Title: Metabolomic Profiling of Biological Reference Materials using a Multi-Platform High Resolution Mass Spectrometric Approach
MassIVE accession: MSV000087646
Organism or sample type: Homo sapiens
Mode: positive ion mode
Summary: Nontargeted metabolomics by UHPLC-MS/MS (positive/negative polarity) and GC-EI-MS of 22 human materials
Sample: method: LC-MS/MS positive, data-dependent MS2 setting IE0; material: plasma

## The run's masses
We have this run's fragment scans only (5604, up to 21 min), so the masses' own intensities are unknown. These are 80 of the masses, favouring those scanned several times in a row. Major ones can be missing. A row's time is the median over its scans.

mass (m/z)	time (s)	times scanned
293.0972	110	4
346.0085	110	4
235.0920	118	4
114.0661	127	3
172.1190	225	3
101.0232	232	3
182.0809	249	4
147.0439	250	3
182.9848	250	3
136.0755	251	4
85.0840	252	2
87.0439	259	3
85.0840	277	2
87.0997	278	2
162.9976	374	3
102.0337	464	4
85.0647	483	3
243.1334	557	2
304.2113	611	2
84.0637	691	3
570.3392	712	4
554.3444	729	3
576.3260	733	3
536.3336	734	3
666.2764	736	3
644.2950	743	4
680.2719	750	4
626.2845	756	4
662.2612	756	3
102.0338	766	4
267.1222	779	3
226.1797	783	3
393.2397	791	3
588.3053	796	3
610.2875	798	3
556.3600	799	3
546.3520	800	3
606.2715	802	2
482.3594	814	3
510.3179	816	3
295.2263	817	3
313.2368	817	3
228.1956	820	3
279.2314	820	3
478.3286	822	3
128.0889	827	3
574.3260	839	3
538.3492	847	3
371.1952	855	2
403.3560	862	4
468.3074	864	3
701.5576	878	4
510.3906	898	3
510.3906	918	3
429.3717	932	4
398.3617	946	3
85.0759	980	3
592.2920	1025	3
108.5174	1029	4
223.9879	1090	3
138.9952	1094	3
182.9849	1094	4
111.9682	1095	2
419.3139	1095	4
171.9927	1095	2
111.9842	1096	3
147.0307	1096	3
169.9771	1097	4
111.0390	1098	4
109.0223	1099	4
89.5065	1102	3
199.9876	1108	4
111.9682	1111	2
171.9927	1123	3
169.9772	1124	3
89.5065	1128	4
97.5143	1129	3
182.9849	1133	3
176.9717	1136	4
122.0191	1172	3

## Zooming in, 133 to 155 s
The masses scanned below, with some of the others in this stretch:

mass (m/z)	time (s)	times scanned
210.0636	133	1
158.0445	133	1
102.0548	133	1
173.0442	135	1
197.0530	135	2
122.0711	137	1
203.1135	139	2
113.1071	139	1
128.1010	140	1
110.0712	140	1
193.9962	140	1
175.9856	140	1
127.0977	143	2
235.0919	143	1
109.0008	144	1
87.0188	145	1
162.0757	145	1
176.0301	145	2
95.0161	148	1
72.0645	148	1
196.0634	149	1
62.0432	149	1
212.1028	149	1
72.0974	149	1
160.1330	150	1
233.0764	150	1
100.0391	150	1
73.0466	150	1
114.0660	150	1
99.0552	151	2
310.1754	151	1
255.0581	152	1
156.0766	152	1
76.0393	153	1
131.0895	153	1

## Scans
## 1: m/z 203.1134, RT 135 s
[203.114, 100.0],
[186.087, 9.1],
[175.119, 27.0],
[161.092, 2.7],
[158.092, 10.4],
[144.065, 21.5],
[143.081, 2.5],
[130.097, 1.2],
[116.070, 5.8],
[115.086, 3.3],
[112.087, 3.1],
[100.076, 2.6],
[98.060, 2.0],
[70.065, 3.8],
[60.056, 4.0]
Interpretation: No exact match. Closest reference: C4:0 N-Acyl Arginine, CCCC(=O)NC(CCCN=C(N)N)C(=O)O ([M+H]+ 245.1608), shifted by -42.0470 (-C3H6). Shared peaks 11, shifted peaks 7. Formula C7H14N4O3, [M+H]+.
Fragment ions:
  m/z 203.114 C7H15N4O3+ (precursor)
  m/z 186.087 C7H12N3O3+
  m/z 175.119 C6H15N4O2+
  m/z 161.092 C6H13N2O3+
  m/z 158.092 C6H12N3O2+
  m/z 144.065 C6H10NO3+
  m/z 143.081 C6H11N2O2+
  m/z 130.097 C5H12N3O+
  m/z 116.070 C5H10NO2+
  m/z 115.086 C5H11N2O+
  m/z 112.087 C5H10N3+
  m/z 100.076 C5H10NO+
  m/z 98.060 C5H8NO+
  m/z 70.065 C4H8N+

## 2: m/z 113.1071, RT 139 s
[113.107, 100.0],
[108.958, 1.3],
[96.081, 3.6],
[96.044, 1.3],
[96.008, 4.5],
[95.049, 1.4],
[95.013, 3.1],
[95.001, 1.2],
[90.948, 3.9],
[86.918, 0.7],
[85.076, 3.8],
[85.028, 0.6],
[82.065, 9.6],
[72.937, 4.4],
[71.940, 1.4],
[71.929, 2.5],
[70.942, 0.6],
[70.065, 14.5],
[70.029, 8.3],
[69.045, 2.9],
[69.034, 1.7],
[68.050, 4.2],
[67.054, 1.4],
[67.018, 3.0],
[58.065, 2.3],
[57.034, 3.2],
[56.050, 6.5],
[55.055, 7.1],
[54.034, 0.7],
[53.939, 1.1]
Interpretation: Likely formula C6H12N2 ([M+H]+, ion C6H13N2+). Confidence 0.97.
Fragment ions:
  m/z 113.107 C6H13N2+ (precursor)
  m/z 96.081 C6H10N+
  m/z 85.076 C4H9N2+
  m/z 82.065 C5H8N+
  m/z 70.065 C4H8N+
  m/z 69.045 C3H5N2+
  m/z 68.050 C4H6N+
  m/z 67.054 C5H7+
  m/z 58.065 C3H8N+
  m/z 56.050 C3H6N+
  m/z 55.055 C4H7+
  m/z 54.034 C3H4N+

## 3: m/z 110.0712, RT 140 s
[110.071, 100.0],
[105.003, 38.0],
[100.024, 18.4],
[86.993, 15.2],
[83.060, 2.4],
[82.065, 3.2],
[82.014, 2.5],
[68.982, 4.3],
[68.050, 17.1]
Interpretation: Likely formula C5H7N3 ([M+H]+, ion C5H8N3+).

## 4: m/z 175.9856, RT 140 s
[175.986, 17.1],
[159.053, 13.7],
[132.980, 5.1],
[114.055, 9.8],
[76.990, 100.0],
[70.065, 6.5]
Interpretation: No confident formula. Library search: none.

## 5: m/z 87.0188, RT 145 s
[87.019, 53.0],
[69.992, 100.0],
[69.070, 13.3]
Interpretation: Likely formula C2H2N2O2 ([M+H]+, ion C2H3N2O2+). Confidence 0.92.
Fragment ions:
  m/z 87.019 C2H3N2O2+ (precursor)
  m/z 69.992 C2NO2+

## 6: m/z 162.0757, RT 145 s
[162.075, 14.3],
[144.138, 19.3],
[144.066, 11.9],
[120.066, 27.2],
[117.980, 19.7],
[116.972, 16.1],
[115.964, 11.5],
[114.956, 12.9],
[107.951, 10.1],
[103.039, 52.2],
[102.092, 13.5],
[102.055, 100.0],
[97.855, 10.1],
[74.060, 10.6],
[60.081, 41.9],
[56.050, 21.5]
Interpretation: The ion is C6H12NO4+. Confidence 1.00. Class: Carboxylic acids and derivatives.
Fragment ions:
  m/z 162.075 C6H12NO4+ (precursor)
  m/z 144.066 C6H10NO3+
  m/z 120.066 C4H10NO3+
  m/z 103.039 C4H7O3+
  m/z 102.055 C4H8NO2+
  m/z 74.060 C3H8NO+
  m/z 60.081 C3H10N+
  m/z 56.050 C3H6N+

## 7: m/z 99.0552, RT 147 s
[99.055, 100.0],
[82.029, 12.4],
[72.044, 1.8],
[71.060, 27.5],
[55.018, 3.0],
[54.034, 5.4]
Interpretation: The ion is C4H7N2O+. Confidence 1.00.
Fragment ions:
  m/z 99.055 C4H7N2O+ (precursor)
  m/z 82.029 C4H4NO+
  m/z 72.044 C3H6NO+
  m/z 71.060 C3H7N2+
  m/z 55.018 C3H3O+
  m/z 54.034 C3H4N+

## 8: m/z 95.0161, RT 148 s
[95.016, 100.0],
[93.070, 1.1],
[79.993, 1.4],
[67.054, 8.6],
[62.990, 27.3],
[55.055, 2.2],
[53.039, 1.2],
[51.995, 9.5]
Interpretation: The ion is C2H7O2S+. Confidence 0.98. Class: Sulfonyls.
Fragment ions:
  m/z 95.016 C2H7O2S+ (precursor)
  m/z 62.990 CH3OS+

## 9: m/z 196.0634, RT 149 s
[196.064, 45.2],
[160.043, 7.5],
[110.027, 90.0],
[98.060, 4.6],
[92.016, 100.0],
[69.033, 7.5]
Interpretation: Likely formula C6H13NO4S ([M+H]+, ion C6H14NO4S+). Confidence 0.92.
Fragment ions:
  m/z 196.064 C6H14NO4S+ (precursor)
  m/z 160.043 C6H10NO2S+
  m/z 110.027 C2H8NO2S+
  m/z 98.060 C5H8NO+
  m/z 92.016 C2H6NOS+
  m/z 69.033 C4H5O+
Structure candidates for C6H13NO4S [M+H]+, most likely first:
  CC(CC(=O)O)S(=O)(=O)CCN (in silico), p=0.14
  other, p=0.86

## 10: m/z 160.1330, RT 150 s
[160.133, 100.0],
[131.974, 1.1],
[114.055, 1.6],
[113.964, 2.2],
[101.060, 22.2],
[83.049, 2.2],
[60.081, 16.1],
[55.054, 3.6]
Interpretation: The ion is C8H18NO2+. Confidence 1.00.
Fragment ions:
  m/z 160.133 C8H18NO2+ (precursor)
  m/z 101.060 C5H9O2+
  m/z 83.049 C5H7O+
  m/z 60.081 C3H10N+
  m/z 55.054 C4H7+

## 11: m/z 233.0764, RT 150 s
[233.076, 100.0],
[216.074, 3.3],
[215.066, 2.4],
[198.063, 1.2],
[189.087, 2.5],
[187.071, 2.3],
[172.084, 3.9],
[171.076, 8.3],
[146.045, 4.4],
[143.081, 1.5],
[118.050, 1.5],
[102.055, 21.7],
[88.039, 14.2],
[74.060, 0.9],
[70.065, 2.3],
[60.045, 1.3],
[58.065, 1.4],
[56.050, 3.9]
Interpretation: The ion is C8H13N2O6+. Confidence 0.99. Class: Carboxylic acids and derivatives.
Fragment ions:
  m/z 233.076 C8H13N2O6+ (precursor)
  m/z 216.074 C8H12N2O5+•
  m/z 215.066 C8H11N2O5+
  m/z 189.087 C7H13N2O4+
  m/z 187.071 C7H11N2O4+
  m/z 171.076 C7H11N2O3+
  m/z 146.045 C5H8NO4+
  m/z 143.081 C6H11N2O2+
  m/z 118.050 C4H8NO3+
  m/z 102.055 C4H8NO2+
  m/z 88.039 C3H6NO2+
  m/z 74.060 C3H8NO+
  m/z 70.065 C4H8N+
  m/z 60.045 C2H6NO+
  m/z 58.065 C3H8N+
  m/z 56.050 C3H6N+

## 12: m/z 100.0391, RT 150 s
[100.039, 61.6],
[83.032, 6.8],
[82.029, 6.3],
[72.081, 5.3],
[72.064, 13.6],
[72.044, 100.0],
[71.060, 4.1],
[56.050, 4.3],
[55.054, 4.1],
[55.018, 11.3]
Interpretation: Likely formula C4H5NO2 ([M+H]+, ion C4H6NO2+). Confidence 0.95.
Fragment ions:
  m/z 100.039 C4H6NO2+ (precursor)
  m/z 82.029 C4H4NO+
  m/z 72.044 C3H6NO+
  m/z 56.050 C3H6N+
  m/z 55.018 C3H3O+
Structure candidates for C4H5NO2 [M+H]+, most likely first:
  Succinimide, O=C1CCC(=O)N1, p=0.33
  5-iminooxolan-2-one, N=C1CCC(=O)O1, p=0.12
  other, p=0.55

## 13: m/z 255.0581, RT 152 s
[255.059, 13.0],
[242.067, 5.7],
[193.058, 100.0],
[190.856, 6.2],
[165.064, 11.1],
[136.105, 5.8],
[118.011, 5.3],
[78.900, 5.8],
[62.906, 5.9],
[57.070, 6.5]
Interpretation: Tentative composition C8H12N2NaO6+. Another ion of the same compound would help confirm this. Confidence 0.88.
Fragment ions:
  m/z 255.059 C8H12N2NaO6+ (precursor)
  m/z 193.058 C7H10N2NaO3+
  m/z 165.064 C6H10N2NaO2+
  m/z 118.011 CH5NNaO4+
  m/z 57.070 C4H9+

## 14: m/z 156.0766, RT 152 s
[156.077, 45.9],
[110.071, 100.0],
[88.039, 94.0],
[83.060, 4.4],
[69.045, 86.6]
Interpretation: Level 2: 3-(1-Pyrazolyl)-alanine | C6H9N3O2 | [M+H]+ | NC(Cn1cccn1)C(=O)O. Compound class: Organic acids and derivatives / Carboxylic acids and derivatives.
Fragment ions:
  m/z 156.077 C6H10N3O2+ (precursor)
  m/z 110.071 C5H8N3+
  m/z 88.039 C3H6NO2+
  m/z 83.060 C4H7N2+
  m/z 69.045 C3H5N2+

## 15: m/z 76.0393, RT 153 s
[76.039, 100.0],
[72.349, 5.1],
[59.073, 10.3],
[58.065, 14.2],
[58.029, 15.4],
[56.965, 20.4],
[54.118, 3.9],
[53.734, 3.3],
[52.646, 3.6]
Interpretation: The ion is C2H6NO2+.

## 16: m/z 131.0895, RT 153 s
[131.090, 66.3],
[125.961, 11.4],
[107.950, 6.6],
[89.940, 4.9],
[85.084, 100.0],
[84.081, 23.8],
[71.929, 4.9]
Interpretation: The ion is C6H12NO2+. What was isolated is the M+1 isotope of that ion.

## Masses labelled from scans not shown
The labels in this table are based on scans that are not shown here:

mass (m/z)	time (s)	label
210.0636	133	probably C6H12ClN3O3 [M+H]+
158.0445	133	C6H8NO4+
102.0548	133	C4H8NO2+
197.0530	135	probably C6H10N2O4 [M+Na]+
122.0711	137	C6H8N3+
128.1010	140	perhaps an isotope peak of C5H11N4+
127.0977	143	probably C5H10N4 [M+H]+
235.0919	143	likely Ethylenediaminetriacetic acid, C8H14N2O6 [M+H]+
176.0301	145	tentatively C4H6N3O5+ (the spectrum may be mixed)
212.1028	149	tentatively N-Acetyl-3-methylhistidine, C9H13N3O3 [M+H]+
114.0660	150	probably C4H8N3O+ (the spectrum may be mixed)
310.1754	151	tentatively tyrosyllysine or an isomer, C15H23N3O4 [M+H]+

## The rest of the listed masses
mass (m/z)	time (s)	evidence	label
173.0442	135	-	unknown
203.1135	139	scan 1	probably C7H14N4O3 [M+H]+
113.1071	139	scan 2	probably C6H12N2 [M+H]+
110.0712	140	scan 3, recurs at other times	probably C5H7N3 [M+H]+ (perhaps background, or a peak's tail)
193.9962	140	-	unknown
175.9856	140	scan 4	unknown
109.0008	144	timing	probably [M+Na]+ of the molecule that gives 87.0188 (C2H2N2O2)
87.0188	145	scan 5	probably C2H2N2O2 [M+H]+
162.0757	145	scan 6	C6H12NO4+
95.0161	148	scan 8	C2H7O2S+
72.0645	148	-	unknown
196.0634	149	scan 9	probably C6H13NO4S [M+H]+
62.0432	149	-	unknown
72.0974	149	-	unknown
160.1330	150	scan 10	C8H18NO2+
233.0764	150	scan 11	C8H13N2O6+
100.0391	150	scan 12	probably C4H5NO2 [M+H]+
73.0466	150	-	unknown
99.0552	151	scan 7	C4H7N2O+
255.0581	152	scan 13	tentatively C8H12N2NaO6+
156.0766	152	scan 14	putatively 3-(1-Pyrazolyl)-alanine, C6H9N3O2 [M+H]+
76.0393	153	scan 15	probably C2H6NO2+
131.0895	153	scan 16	perhaps an isotope peak of C6H12NO2+

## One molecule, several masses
- At 145 s, 2 masses probably come from one molecule, C2H2N2O2: 87.0188 [M+H]+ and 109.0008 [M+Na]+.